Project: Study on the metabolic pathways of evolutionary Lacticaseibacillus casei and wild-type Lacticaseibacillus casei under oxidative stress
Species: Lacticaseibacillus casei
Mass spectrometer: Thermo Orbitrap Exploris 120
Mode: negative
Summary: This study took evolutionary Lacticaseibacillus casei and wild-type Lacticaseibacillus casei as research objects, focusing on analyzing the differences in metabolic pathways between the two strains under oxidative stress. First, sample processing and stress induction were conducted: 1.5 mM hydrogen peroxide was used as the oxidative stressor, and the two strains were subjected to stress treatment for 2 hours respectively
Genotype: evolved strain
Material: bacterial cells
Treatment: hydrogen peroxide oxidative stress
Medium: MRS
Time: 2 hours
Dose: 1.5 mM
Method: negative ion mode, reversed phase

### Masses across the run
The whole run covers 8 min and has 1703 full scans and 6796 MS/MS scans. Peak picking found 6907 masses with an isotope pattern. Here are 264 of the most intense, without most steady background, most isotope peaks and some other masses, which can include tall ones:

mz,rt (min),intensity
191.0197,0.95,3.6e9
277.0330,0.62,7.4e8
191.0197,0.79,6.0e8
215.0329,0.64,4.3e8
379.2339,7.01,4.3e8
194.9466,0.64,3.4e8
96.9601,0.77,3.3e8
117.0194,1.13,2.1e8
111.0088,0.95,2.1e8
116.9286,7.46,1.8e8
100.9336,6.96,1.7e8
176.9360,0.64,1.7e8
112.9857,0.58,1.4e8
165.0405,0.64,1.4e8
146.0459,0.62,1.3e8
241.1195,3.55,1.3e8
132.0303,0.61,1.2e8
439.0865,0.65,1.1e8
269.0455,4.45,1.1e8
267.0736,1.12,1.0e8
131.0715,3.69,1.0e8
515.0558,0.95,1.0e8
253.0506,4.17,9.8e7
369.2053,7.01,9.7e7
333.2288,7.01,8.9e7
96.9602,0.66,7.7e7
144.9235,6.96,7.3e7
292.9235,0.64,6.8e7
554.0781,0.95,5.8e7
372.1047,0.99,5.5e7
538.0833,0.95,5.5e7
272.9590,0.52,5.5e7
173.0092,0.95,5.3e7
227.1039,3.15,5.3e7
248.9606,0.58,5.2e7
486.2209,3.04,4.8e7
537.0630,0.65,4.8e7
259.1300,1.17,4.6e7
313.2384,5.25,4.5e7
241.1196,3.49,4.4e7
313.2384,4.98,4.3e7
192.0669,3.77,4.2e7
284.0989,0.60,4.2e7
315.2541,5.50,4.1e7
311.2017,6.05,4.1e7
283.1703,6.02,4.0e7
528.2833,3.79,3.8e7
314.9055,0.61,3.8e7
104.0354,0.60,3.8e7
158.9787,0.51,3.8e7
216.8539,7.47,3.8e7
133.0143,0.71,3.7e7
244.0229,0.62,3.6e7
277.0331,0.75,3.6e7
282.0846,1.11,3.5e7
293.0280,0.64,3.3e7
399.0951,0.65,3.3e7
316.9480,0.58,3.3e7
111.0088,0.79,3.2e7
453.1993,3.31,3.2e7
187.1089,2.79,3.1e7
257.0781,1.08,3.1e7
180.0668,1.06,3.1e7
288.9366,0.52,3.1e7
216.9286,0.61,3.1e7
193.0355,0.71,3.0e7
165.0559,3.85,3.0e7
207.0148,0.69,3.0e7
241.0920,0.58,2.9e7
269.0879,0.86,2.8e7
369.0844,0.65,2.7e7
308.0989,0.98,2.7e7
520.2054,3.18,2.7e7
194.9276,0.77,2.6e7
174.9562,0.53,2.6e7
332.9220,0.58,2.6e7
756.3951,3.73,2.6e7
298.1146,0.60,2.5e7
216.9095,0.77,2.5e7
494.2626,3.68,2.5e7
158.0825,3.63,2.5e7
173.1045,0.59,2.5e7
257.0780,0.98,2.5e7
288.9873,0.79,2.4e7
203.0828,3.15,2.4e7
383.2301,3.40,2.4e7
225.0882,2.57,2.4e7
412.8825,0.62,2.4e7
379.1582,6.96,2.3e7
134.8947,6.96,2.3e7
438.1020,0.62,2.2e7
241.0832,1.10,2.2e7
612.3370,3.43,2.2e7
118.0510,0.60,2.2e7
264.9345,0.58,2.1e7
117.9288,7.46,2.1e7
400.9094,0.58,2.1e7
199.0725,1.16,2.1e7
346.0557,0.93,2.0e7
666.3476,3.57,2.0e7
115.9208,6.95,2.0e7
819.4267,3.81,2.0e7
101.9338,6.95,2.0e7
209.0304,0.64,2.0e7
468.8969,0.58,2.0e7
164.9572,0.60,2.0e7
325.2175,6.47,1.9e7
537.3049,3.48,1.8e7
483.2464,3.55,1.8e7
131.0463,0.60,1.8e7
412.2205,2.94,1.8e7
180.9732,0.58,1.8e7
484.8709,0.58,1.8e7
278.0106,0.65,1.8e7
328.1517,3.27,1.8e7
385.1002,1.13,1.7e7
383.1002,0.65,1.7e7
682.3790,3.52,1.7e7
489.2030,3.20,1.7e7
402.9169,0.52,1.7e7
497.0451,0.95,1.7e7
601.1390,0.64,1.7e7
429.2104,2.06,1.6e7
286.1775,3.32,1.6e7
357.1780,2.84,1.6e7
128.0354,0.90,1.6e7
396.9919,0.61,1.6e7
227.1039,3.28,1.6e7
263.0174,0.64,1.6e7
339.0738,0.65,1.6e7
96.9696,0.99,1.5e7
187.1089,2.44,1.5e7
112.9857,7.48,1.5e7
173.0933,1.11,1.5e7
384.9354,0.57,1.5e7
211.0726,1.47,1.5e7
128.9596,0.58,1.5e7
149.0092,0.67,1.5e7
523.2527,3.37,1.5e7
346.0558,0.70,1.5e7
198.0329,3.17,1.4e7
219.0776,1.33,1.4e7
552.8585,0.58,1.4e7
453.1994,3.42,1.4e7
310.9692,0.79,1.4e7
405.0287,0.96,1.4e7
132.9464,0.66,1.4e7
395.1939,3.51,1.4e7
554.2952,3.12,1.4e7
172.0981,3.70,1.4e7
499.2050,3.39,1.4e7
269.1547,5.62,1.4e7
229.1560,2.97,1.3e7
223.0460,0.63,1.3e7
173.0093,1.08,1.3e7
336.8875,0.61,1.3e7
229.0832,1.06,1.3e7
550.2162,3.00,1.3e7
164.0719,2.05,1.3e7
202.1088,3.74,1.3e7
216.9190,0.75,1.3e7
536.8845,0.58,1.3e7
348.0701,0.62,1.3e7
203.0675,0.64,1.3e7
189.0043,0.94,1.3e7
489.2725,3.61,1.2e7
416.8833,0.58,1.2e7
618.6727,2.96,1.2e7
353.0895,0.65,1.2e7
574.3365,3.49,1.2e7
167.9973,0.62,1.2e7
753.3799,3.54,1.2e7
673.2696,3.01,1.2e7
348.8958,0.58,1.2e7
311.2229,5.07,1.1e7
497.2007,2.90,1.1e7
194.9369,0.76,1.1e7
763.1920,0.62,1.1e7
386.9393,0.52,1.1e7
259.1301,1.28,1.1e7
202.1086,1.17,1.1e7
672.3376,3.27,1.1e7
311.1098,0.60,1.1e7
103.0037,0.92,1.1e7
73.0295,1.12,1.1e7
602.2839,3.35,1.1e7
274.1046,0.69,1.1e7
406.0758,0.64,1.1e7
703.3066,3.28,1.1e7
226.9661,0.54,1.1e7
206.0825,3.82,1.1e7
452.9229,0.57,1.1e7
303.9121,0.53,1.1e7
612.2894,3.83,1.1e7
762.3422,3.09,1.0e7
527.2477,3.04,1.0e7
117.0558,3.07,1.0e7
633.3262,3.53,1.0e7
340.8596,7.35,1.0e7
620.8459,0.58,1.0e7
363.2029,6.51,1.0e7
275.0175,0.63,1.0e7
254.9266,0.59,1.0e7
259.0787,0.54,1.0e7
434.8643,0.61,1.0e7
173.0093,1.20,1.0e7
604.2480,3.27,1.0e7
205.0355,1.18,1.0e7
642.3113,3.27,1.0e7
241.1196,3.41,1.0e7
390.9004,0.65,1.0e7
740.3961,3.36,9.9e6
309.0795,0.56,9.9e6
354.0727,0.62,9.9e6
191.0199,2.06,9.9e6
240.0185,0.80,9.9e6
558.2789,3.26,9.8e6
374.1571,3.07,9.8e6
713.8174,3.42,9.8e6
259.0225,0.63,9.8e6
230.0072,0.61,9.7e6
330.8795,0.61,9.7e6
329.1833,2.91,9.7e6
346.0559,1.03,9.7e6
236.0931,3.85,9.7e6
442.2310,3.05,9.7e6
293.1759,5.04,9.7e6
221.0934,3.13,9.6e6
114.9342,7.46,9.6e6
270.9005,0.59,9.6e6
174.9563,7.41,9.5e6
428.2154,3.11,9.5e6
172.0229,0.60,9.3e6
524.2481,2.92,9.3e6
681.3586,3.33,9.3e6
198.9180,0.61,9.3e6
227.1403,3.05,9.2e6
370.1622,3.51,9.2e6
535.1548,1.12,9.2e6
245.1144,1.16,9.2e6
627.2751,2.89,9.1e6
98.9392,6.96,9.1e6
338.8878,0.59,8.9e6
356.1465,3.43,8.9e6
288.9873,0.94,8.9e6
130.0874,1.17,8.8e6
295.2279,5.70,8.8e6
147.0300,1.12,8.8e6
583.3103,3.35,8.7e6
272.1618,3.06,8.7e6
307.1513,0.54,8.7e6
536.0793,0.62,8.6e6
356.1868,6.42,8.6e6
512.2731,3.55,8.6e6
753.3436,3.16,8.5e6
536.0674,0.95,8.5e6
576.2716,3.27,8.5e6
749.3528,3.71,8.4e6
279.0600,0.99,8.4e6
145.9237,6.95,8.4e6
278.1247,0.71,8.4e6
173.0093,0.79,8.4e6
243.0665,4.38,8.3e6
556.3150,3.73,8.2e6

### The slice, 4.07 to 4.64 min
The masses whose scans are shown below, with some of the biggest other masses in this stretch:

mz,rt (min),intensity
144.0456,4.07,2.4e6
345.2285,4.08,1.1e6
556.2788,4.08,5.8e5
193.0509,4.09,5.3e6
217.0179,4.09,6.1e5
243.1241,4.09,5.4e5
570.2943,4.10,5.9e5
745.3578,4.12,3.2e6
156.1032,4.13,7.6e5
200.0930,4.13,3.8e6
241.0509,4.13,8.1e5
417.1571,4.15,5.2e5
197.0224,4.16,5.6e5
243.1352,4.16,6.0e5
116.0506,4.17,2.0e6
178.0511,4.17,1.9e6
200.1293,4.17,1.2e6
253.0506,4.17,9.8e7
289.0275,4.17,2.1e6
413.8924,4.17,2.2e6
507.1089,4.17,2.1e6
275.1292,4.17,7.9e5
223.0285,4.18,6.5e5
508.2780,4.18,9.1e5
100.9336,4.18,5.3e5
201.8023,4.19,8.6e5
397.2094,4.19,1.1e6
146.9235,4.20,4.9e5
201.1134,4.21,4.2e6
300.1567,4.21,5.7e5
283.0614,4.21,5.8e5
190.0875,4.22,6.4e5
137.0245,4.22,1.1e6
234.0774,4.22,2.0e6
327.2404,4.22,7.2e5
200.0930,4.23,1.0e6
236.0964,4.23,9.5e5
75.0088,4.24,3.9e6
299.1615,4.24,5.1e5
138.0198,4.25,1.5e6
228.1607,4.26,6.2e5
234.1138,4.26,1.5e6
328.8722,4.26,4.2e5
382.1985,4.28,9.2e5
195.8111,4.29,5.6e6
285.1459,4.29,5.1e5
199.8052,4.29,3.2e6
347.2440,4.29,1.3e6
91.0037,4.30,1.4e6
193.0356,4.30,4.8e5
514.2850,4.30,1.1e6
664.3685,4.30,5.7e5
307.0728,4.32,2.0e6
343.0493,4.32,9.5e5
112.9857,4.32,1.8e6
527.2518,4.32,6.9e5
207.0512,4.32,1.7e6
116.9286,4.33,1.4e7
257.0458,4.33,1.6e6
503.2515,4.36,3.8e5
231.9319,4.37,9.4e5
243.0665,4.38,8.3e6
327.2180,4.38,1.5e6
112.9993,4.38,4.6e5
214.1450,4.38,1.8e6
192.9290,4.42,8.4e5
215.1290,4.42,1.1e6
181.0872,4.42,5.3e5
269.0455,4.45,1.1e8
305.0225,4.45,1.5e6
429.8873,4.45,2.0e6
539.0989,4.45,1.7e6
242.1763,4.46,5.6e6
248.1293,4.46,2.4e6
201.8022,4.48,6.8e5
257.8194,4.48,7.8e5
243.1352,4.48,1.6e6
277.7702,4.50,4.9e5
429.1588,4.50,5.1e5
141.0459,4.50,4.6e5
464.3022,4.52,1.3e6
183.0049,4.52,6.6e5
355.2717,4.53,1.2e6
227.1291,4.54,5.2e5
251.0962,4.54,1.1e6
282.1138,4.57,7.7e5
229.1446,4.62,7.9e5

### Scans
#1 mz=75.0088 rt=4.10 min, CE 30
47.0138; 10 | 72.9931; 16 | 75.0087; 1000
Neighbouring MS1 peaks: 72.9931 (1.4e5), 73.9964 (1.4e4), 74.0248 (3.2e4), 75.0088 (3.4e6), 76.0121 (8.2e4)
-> The ion is C2H3O3-. Possibly formed in the source.

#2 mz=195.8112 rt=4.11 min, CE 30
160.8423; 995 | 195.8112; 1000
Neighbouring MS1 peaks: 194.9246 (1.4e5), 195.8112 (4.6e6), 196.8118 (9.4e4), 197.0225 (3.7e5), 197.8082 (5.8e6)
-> Reads as inorganic or metal-containing ion. (p = 0.80)

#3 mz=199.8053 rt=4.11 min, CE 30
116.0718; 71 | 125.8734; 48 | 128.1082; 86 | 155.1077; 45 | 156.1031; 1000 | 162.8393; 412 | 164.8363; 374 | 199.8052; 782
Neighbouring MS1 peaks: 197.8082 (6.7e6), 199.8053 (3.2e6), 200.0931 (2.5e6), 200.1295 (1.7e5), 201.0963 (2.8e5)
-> Reads as inorganic or metal-containing ion. A better scan would help confirm this. (p = 0.78)

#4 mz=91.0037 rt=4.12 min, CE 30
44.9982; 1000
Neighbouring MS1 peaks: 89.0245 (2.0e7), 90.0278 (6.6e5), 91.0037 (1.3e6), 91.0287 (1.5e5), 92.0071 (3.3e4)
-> The ion is C2H3O4-. A better scan would help confirm this. (p = 0.95).
Peak assignments:
  44.9982 CHO2- loss of CH2O2

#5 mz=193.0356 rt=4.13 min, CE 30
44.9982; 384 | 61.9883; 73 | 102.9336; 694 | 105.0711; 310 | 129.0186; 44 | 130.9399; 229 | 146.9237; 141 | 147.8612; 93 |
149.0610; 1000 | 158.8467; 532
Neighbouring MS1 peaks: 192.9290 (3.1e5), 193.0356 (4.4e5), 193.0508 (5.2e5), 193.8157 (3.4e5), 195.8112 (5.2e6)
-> Ion formula probably C6H9O7-. Much of the strong signal is not assigned to this ion. The spectrum may be mixed.

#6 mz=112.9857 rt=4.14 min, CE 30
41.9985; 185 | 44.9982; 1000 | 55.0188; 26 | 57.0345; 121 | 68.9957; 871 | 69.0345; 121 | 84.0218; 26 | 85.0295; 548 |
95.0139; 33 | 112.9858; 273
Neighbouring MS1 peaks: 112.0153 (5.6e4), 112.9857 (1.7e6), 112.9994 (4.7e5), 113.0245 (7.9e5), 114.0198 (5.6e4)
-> The ion is C2F3O2-.

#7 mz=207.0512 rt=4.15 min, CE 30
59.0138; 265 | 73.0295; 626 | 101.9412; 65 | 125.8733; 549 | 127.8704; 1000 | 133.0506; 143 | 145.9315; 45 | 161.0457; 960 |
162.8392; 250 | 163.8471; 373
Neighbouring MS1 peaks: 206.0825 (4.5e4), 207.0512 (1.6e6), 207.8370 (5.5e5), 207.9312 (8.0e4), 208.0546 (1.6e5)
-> The ion is C7H11O7-. Much of the strong signal is not assigned to this ion.

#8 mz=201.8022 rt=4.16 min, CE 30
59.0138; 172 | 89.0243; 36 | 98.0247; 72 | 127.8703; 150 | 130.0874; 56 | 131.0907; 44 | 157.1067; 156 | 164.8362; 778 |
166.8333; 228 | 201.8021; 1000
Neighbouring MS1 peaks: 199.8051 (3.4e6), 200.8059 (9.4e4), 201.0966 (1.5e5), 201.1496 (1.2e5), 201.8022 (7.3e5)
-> Reads as inorganic or metal-containing ion. A better scan would help confirm this. (p = 0.78)

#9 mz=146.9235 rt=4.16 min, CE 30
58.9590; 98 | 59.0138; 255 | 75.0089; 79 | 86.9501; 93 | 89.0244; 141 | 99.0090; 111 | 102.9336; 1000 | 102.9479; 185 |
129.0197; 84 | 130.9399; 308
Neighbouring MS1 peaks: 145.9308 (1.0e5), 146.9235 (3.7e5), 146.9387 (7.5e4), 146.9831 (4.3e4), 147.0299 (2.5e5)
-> Mass differences fit CO2 to 102.9336. The spectrum may be mixed.

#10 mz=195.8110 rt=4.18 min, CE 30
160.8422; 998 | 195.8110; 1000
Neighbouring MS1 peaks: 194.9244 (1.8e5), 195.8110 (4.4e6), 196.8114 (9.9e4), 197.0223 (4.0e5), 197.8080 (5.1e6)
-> Reads as inorganic or metal-containing ion. (p = 0.80)

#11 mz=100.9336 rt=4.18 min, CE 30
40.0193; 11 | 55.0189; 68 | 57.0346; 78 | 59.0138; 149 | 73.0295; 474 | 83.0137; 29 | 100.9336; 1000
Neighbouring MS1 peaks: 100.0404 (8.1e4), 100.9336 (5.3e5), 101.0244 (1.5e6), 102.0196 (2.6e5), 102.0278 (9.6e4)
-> No confident match or formula. The spectrum may be mixed.

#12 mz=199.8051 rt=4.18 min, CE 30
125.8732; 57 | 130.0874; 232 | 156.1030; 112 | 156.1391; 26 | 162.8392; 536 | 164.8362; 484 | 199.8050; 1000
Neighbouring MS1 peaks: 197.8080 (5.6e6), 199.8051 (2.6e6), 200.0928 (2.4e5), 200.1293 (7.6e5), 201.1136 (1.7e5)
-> Reads as inorganic or metal-containing ion. A better scan would help confirm this. (p = 0.78)

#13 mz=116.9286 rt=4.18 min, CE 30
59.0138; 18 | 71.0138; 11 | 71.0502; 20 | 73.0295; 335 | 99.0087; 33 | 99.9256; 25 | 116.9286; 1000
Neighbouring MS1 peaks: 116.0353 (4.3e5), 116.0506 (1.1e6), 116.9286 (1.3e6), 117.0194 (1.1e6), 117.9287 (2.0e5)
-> No annotation. The spectrum may be mixed.

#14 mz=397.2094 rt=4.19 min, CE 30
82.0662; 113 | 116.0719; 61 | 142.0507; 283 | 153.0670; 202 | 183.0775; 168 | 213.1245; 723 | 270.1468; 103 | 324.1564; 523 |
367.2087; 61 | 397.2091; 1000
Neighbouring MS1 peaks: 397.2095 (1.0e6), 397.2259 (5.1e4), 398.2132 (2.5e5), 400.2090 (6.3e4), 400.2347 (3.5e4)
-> The ion is C18H29N4O6-. (p = 0.98).
Peak assignments:
  82.0662 C5H8N-
  116.0719 C5H10NO2-
  142.0507 C6H8NO3-
  153.0670 C7H9N2O2-
  183.0775 C8H11N2O3-
  213.1245 C10H17N2O3-
  270.1468 C12H20N3O4-
  324.1564 C15H22N3O5- loss of C3H7NO
  397.2091 C18H29N4O6- precursor

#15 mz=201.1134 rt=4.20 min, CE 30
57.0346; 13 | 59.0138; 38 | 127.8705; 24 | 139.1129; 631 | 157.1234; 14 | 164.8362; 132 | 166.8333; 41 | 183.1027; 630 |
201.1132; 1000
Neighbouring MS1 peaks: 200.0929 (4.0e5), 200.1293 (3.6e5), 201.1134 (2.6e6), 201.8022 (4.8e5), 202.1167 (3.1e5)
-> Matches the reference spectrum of Sebacic acid. Formula C10H18O4, ion [M-H]-, structure OC(=O)CCCCCCCCC(=O)O. Stereochemistry is not determined.
Peak assignments:
  57.0346 C3H5O-
  139.1129 C9H15O- loss of CH2O3
  157.1234 C9H17O2- loss of CO2
  183.1027 C10H15O3- loss of H2O
  201.1132 C10H17O4- precursor

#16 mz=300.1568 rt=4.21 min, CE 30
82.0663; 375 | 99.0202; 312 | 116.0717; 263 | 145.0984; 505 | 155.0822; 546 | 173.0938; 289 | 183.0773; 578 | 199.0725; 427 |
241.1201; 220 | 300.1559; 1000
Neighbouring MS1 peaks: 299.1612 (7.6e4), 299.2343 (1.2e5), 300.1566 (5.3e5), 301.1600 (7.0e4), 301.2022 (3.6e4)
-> Likely formula C13H23N3O5 ([M-H]-, ion C13H22N3O5-). (p = 0.99).
Peak assignments:
  82.0663 C5H8N-
  99.0202 C3H3N2O2-
  116.0717 C5H10NO2-
  145.0984 C6H13N2O2-
  155.0822 C7H11N2O2-
  173.0938 C7H13N2O3-
  183.0773 C8H11N2O3-
  199.0725 C8H11N2O4-
  241.1201 C11H17N2O4- loss of C2H5NO
  300.1559 C13H22N3O5- precursor

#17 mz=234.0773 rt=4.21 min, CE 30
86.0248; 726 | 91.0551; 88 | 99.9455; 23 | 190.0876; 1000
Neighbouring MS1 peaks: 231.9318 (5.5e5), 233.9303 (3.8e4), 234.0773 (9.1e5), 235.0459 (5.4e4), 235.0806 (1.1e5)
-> Likely formula C12H13NO4 ([M-H]-, ion C12H12NO4-). (p = 0.98). Class: Carboxylic acids and derivatives.
Peak assignments:
  86.0248 C3H4NO2-
  91.0551 C7H7-
  190.0876 C11H12NO2- loss of CO2
Candidates for C12H13NO4 [M-H]-, with the chance of each:
  29% 2-(2-oxopropanoylamino)-3-phenylpropanoic acid, CC(=O)C(=O)NC(Cc1ccccc1)C(=O)O
  5% 2-[[(2S)-oxirane-2-carbonyl]amino]-3-phenylpropanoic acid, O=C(O)C(Cc1ccccc1)NC(=O)C1CO1
  4% 2-(2-carboxyethylideneamino)-3-phenylpropanoic acid, O=C(O)CC=NC(Cc1ccccc1)C(=O)O
  62% not listed

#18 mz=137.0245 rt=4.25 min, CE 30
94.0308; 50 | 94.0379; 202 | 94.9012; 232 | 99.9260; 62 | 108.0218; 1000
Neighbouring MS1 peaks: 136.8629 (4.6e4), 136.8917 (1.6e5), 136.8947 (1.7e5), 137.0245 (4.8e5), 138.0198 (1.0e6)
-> Likely formula C7H6O3 ([M-H]-, ion C7H5O3-). (p = 0.99).
Peak assignments:
  108.0218 C6H4O2-•
Candidates for C7H6O3 [M-H]-, with the chance of each:
  14% 2,5-Dihydroxybenzaldehyde, O=Cc1cc(O)ccc1O
  5% 2,3-Dihydroxybenzaldehyde, O=Cc1cccc(O)c1O
  5% Salicylic acid, O=C(O)c1ccccc1O
  4% 3,4-Dihydroxybenzaldehyde, O=Cc1ccc(O)c(O)c1
  72% not listed

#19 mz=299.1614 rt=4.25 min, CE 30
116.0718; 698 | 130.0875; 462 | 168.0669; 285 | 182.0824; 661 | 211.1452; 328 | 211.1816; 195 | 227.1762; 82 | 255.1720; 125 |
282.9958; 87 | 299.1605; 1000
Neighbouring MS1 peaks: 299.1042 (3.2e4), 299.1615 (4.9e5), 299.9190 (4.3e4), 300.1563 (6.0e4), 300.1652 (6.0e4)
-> Likely formula C14H24N2O5 ([M-H]-, ion C14H23N2O5-). (p = 0.97). Class: Carboxylic acids and derivatives.
Peak assignments:
  116.0718 C5H10NO2-
  130.0875 C6H12NO2-
  168.0669 C8H10NO3-
  182.0824 C9H12NO3-
  211.1452 C11H19N2O2- loss of C3H4O3
  211.1816 C12H23N2O- loss of C2O4
  227.1762 C12H23N2O2- loss of C2O3
  255.1720 C13H23N2O3- loss of CO2
  299.1605 C14H23N2O5- precursor

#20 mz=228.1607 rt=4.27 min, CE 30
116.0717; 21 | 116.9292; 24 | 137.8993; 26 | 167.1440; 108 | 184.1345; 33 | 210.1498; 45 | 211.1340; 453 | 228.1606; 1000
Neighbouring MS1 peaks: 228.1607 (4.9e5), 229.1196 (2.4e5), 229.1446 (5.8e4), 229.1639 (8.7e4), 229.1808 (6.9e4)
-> Likely formula C12H23NO3 ([M-H]-, ion C12H22NO3-). (p = 0.98). Class: Fatty Acyls.
Peak assignments:
  116.0717 C5H10NO2-
  167.1440 C11H19O- loss of CH3NO2
  184.1345 C10H18NO2- loss of C2H4O
  210.1498 C12H20NO2- loss of H2O
  211.1340 C12H19O3- loss of NH3
  228.1606 C12H22NO3- precursor
Candidates for C12H23NO3 [M-H]-, with the chance of each:
  12% 12-amino-12-oxododecanoic acid, NC(=O)CCCCCCCCCCC(=O)O (in silico)
  88% not listed

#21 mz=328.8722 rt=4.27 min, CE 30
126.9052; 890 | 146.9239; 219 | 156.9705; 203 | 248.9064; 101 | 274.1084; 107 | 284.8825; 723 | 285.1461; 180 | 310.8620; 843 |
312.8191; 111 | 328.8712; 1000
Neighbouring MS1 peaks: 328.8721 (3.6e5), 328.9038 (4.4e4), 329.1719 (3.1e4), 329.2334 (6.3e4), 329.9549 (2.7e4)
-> Reads as inorganic or metal-containing ion. (p = 0.65)

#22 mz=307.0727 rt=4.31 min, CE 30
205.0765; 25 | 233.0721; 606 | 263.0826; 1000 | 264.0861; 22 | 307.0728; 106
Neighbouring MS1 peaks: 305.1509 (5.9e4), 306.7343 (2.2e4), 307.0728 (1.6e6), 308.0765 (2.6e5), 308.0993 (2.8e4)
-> [M-H]- of C17H12N2O4, probably Flazin, O=C(O)c1cc2c([nH]c3ccccc32)c(-c2ccc(CO)o2)n1. (p = 0.73). Class: Harmala alkaloids.
Peak assignments:
  233.0721 C15H9N2O- loss of C2H2O3
  263.0826 C16H11N2O2- loss of CO2
  307.0728 C17H11N2O4- precursor
Candidates for C17H12N2O4 [M-H]-, with the chance of each:
  73% Flazin, O=C(O)c1cc2c([nH]c3ccccc32)c(-c2ccc(CO)o2)n1
  27% not listed

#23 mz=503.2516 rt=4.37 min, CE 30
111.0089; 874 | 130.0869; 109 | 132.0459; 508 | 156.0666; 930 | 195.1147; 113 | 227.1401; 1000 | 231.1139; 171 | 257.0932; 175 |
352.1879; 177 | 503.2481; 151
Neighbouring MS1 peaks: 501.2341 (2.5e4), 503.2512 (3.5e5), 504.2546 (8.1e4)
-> Low-mass fragments fit 156.0666 C7H10NO3-, 111.0089 C5H3O3-. Ranked ion formulas (unconfirmed): C25H35N4O7- 0.50.

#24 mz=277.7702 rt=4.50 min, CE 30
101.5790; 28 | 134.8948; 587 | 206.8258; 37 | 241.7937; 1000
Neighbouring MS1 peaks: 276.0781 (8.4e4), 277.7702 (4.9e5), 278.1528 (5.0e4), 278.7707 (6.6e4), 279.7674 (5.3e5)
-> Reads as inorganic or metal-containing ion. (p = 0.80)

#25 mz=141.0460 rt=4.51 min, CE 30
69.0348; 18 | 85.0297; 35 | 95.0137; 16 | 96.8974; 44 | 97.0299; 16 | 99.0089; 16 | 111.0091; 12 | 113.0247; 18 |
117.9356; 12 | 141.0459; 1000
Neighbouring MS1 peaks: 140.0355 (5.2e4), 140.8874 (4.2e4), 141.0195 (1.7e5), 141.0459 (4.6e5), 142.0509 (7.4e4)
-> No confident match or formula.

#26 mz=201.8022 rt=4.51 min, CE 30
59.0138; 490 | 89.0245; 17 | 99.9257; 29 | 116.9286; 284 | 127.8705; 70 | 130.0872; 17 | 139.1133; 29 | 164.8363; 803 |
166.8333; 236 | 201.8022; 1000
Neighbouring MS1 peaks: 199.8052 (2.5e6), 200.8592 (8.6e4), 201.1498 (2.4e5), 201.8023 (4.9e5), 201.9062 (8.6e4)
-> Reads as inorganic or metal-containing ion. (p = 0.80)

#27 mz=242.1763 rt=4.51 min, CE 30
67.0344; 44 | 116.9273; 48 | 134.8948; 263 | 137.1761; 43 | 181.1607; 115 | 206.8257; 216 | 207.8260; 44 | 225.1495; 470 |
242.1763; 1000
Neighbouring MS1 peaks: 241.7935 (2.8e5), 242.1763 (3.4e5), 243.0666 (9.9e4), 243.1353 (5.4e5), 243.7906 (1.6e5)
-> Ion formula probably C13H24NO3-. (p = 0.83).
Peak assignments:
  181.1607 C12H21O- loss of CH3NO2
  225.1495 C13H21O3- loss of NH3
  242.1763 C13H24NO3- precursor
Candidates for C13H25NO3 [M-H]-, with the chance of each:
  14% Val-C8:0, CCCCCCCC(=O)NC(C(=O)O)C(C)C
  6% 2-amino-4-oxotridecanoic acid, CCCCCCCCCC(=O)CC(N)C(=O)O
  5% 2-amino-8-oxotridecanoic acid, CCCCCC(=O)CCCCCC(N)C(=O)O
  75% not listed

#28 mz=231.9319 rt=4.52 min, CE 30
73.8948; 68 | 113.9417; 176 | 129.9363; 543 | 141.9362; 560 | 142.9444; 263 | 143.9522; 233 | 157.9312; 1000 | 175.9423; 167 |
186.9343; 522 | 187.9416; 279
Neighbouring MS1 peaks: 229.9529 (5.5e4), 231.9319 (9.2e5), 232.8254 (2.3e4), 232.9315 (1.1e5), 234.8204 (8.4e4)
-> Reads as inorganic or metal-containing ion. (p = 0.80)

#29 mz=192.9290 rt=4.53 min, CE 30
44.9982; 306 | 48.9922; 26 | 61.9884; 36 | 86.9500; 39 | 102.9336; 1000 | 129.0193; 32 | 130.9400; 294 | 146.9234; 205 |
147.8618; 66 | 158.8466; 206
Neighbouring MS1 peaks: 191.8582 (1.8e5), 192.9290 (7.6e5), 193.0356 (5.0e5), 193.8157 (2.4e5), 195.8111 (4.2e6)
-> Reads as inorganic or metal-containing ion. (p = 0.80)

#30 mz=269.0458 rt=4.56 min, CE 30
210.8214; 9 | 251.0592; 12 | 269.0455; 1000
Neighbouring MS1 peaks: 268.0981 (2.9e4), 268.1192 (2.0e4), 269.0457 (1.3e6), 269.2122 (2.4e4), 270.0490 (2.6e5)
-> Ion formula probably C15H9O5-. A better scan would help confirm this.

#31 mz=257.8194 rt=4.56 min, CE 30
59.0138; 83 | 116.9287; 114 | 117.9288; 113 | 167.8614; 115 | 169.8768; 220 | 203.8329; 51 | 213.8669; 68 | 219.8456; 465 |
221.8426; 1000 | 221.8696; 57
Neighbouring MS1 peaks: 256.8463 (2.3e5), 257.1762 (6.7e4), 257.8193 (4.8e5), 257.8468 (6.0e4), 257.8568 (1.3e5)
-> Reads as inorganic or metal-containing ion. (p = 0.80)

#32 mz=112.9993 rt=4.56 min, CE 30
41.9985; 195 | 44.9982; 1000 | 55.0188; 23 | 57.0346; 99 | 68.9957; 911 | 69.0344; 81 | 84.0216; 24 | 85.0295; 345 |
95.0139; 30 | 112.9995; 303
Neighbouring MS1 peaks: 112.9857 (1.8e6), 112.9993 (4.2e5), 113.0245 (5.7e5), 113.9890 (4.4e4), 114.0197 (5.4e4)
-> Likely formula C3H2N2O3 ([M-H]-, ion C3HN2O3-). The spectrum may be mixed.

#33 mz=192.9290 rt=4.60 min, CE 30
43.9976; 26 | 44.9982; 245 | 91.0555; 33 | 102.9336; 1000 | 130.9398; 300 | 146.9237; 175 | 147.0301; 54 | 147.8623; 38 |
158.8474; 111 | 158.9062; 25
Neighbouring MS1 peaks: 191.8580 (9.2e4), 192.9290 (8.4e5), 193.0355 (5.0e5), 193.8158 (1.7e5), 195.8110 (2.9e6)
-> Reads as inorganic or metal-containing ion. (p = 0.80)

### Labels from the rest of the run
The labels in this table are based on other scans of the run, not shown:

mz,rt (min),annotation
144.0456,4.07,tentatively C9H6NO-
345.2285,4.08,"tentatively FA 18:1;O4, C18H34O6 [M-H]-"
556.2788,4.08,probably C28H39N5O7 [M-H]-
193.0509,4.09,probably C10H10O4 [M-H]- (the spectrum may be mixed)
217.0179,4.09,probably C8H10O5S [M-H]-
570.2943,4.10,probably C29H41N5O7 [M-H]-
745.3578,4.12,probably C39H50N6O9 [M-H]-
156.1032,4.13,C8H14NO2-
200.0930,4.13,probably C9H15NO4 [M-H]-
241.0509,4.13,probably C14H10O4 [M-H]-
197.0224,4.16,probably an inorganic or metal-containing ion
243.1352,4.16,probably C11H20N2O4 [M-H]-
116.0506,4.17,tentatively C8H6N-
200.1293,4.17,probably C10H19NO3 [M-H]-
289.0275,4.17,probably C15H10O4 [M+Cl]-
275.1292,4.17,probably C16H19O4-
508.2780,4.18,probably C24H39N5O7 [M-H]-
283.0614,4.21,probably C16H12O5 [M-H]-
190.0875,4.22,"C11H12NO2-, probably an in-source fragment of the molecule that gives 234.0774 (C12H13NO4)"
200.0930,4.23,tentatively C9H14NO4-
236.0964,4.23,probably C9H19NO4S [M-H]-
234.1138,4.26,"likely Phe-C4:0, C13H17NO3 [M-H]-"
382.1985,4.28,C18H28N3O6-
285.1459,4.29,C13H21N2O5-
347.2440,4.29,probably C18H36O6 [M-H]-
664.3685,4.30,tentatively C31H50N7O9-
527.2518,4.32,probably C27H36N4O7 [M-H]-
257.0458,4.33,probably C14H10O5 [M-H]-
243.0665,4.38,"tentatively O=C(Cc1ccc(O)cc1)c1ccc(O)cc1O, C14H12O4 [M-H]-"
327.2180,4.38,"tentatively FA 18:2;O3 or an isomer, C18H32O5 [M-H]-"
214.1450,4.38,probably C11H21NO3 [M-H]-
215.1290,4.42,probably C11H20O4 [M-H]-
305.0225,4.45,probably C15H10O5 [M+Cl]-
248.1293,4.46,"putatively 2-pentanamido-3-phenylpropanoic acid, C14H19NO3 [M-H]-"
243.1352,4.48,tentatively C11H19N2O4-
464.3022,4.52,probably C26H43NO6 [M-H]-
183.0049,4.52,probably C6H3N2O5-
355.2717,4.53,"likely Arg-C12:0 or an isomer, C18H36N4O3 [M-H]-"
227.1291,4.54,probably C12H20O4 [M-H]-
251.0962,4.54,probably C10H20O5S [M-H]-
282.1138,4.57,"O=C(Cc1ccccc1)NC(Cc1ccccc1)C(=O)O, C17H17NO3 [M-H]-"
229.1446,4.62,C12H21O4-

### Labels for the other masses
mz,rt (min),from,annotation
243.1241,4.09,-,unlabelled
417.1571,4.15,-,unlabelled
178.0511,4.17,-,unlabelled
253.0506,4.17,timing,probably [M-H]- of the molecule that gives 289.0275 (C15H10O4)
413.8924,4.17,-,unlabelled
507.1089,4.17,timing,probably [2M-H]- of the molecule that gives 289.0275 (C15H10O4)
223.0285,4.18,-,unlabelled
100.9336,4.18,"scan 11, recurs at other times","unlabelled (perhaps background, or a peak's tail)"
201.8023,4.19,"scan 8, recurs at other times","probably an inorganic or metal-containing ion (perhaps background, or a peak's tail)"
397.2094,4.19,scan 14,C18H29N4O6-
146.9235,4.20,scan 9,unlabelled
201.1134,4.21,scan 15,"putatively Sebacic acid, C10H18O4 [M-H]-"
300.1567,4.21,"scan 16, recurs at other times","probably C13H23N3O5 [M-H]- (perhaps background, or a peak's tail)"
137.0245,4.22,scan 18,probably C7H6O3 [M-H]-
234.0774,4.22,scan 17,probably C12H13NO4 [M-H]-
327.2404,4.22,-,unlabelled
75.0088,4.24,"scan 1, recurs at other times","probably C2H3O3- (perhaps background, or a peak's tail)"
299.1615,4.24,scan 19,probably C14H24N2O5 [M-H]-
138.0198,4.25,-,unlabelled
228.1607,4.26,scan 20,probably C12H23NO3 [M-H]-
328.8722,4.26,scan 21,probably an inorganic or metal-containing ion
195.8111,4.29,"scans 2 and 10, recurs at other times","probably an inorganic or metal-containing ion (perhaps background, or a peak's tail)"
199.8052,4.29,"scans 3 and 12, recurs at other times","probably an inorganic or metal-containing ion (perhaps background, or a peak's tail)"
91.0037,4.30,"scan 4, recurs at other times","probably C2H3O4- (perhaps background, or a peak's tail)"
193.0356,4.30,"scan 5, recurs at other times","tentatively C6H9O7- (the spectrum may be mixed) (perhaps background, or a peak's tail)"
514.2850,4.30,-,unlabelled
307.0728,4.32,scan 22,"likely Flazin, C17H12N2O4 [M-H]-"
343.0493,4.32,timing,probably [M+Cl]- of the molecule that gives 307.0728 (likely Flazin)
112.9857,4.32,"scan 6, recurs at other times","probably C2F3O2- (perhaps background, or a peak's tail)"
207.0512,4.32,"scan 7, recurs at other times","probably C7H11O7- (the spectrum may be mixed) (perhaps background, or a peak's tail)"
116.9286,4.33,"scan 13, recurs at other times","unlabelled (perhaps background, or a peak's tail)"
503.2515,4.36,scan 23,unlabelled
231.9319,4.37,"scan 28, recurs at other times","probably an inorganic or metal-containing ion (perhaps background, or a peak's tail)"
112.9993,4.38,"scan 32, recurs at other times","probably C3H2N2O3 [M-H]- (the spectrum may be mixed) (perhaps background, or a peak's tail)"
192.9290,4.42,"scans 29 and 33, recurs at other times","probably an inorganic or metal-containing ion (perhaps background, or a peak's tail)"
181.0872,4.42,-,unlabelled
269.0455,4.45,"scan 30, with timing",probably [M-H]- of the molecule that gives 305.0225 (C15H10O5)
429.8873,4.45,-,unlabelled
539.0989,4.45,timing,probably [2M-H]- of the molecule that gives 305.0225 (C15H10O5)
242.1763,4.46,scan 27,tentatively C13H24NO3-
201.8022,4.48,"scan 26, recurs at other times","probably an inorganic or metal-containing ion (perhaps background, or a peak's tail)"
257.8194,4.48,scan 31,probably an inorganic or metal-containing ion
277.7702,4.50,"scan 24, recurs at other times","probably an inorganic or metal-containing ion (perhaps background, or a peak's tail)"
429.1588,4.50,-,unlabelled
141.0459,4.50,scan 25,unlabelled

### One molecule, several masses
- At 4.17 min, 3 masses probably come from one molecule, C15H10O4: 289.0275 [M+Cl]-, 253.0506 [M-H]- and 507.1089 [2M-H]-.
- At 4.22 min, 2 masses probably come from one molecule, C12H13NO4: 234.0774 [M-H]- and 190.0875 fragment.
- At 4.32 min, 2 masses probably come from one molecule, likely Flazin (C17H12N2O4): 307.0728 [M-H]- and 343.0493 [M+Cl]-.
- At 4.45 min, 3 masses probably come from one molecule, C15H10O5: 305.0225 [M+Cl]-, 269.0455 [M-H]- and 539.0989 [2M-H]-.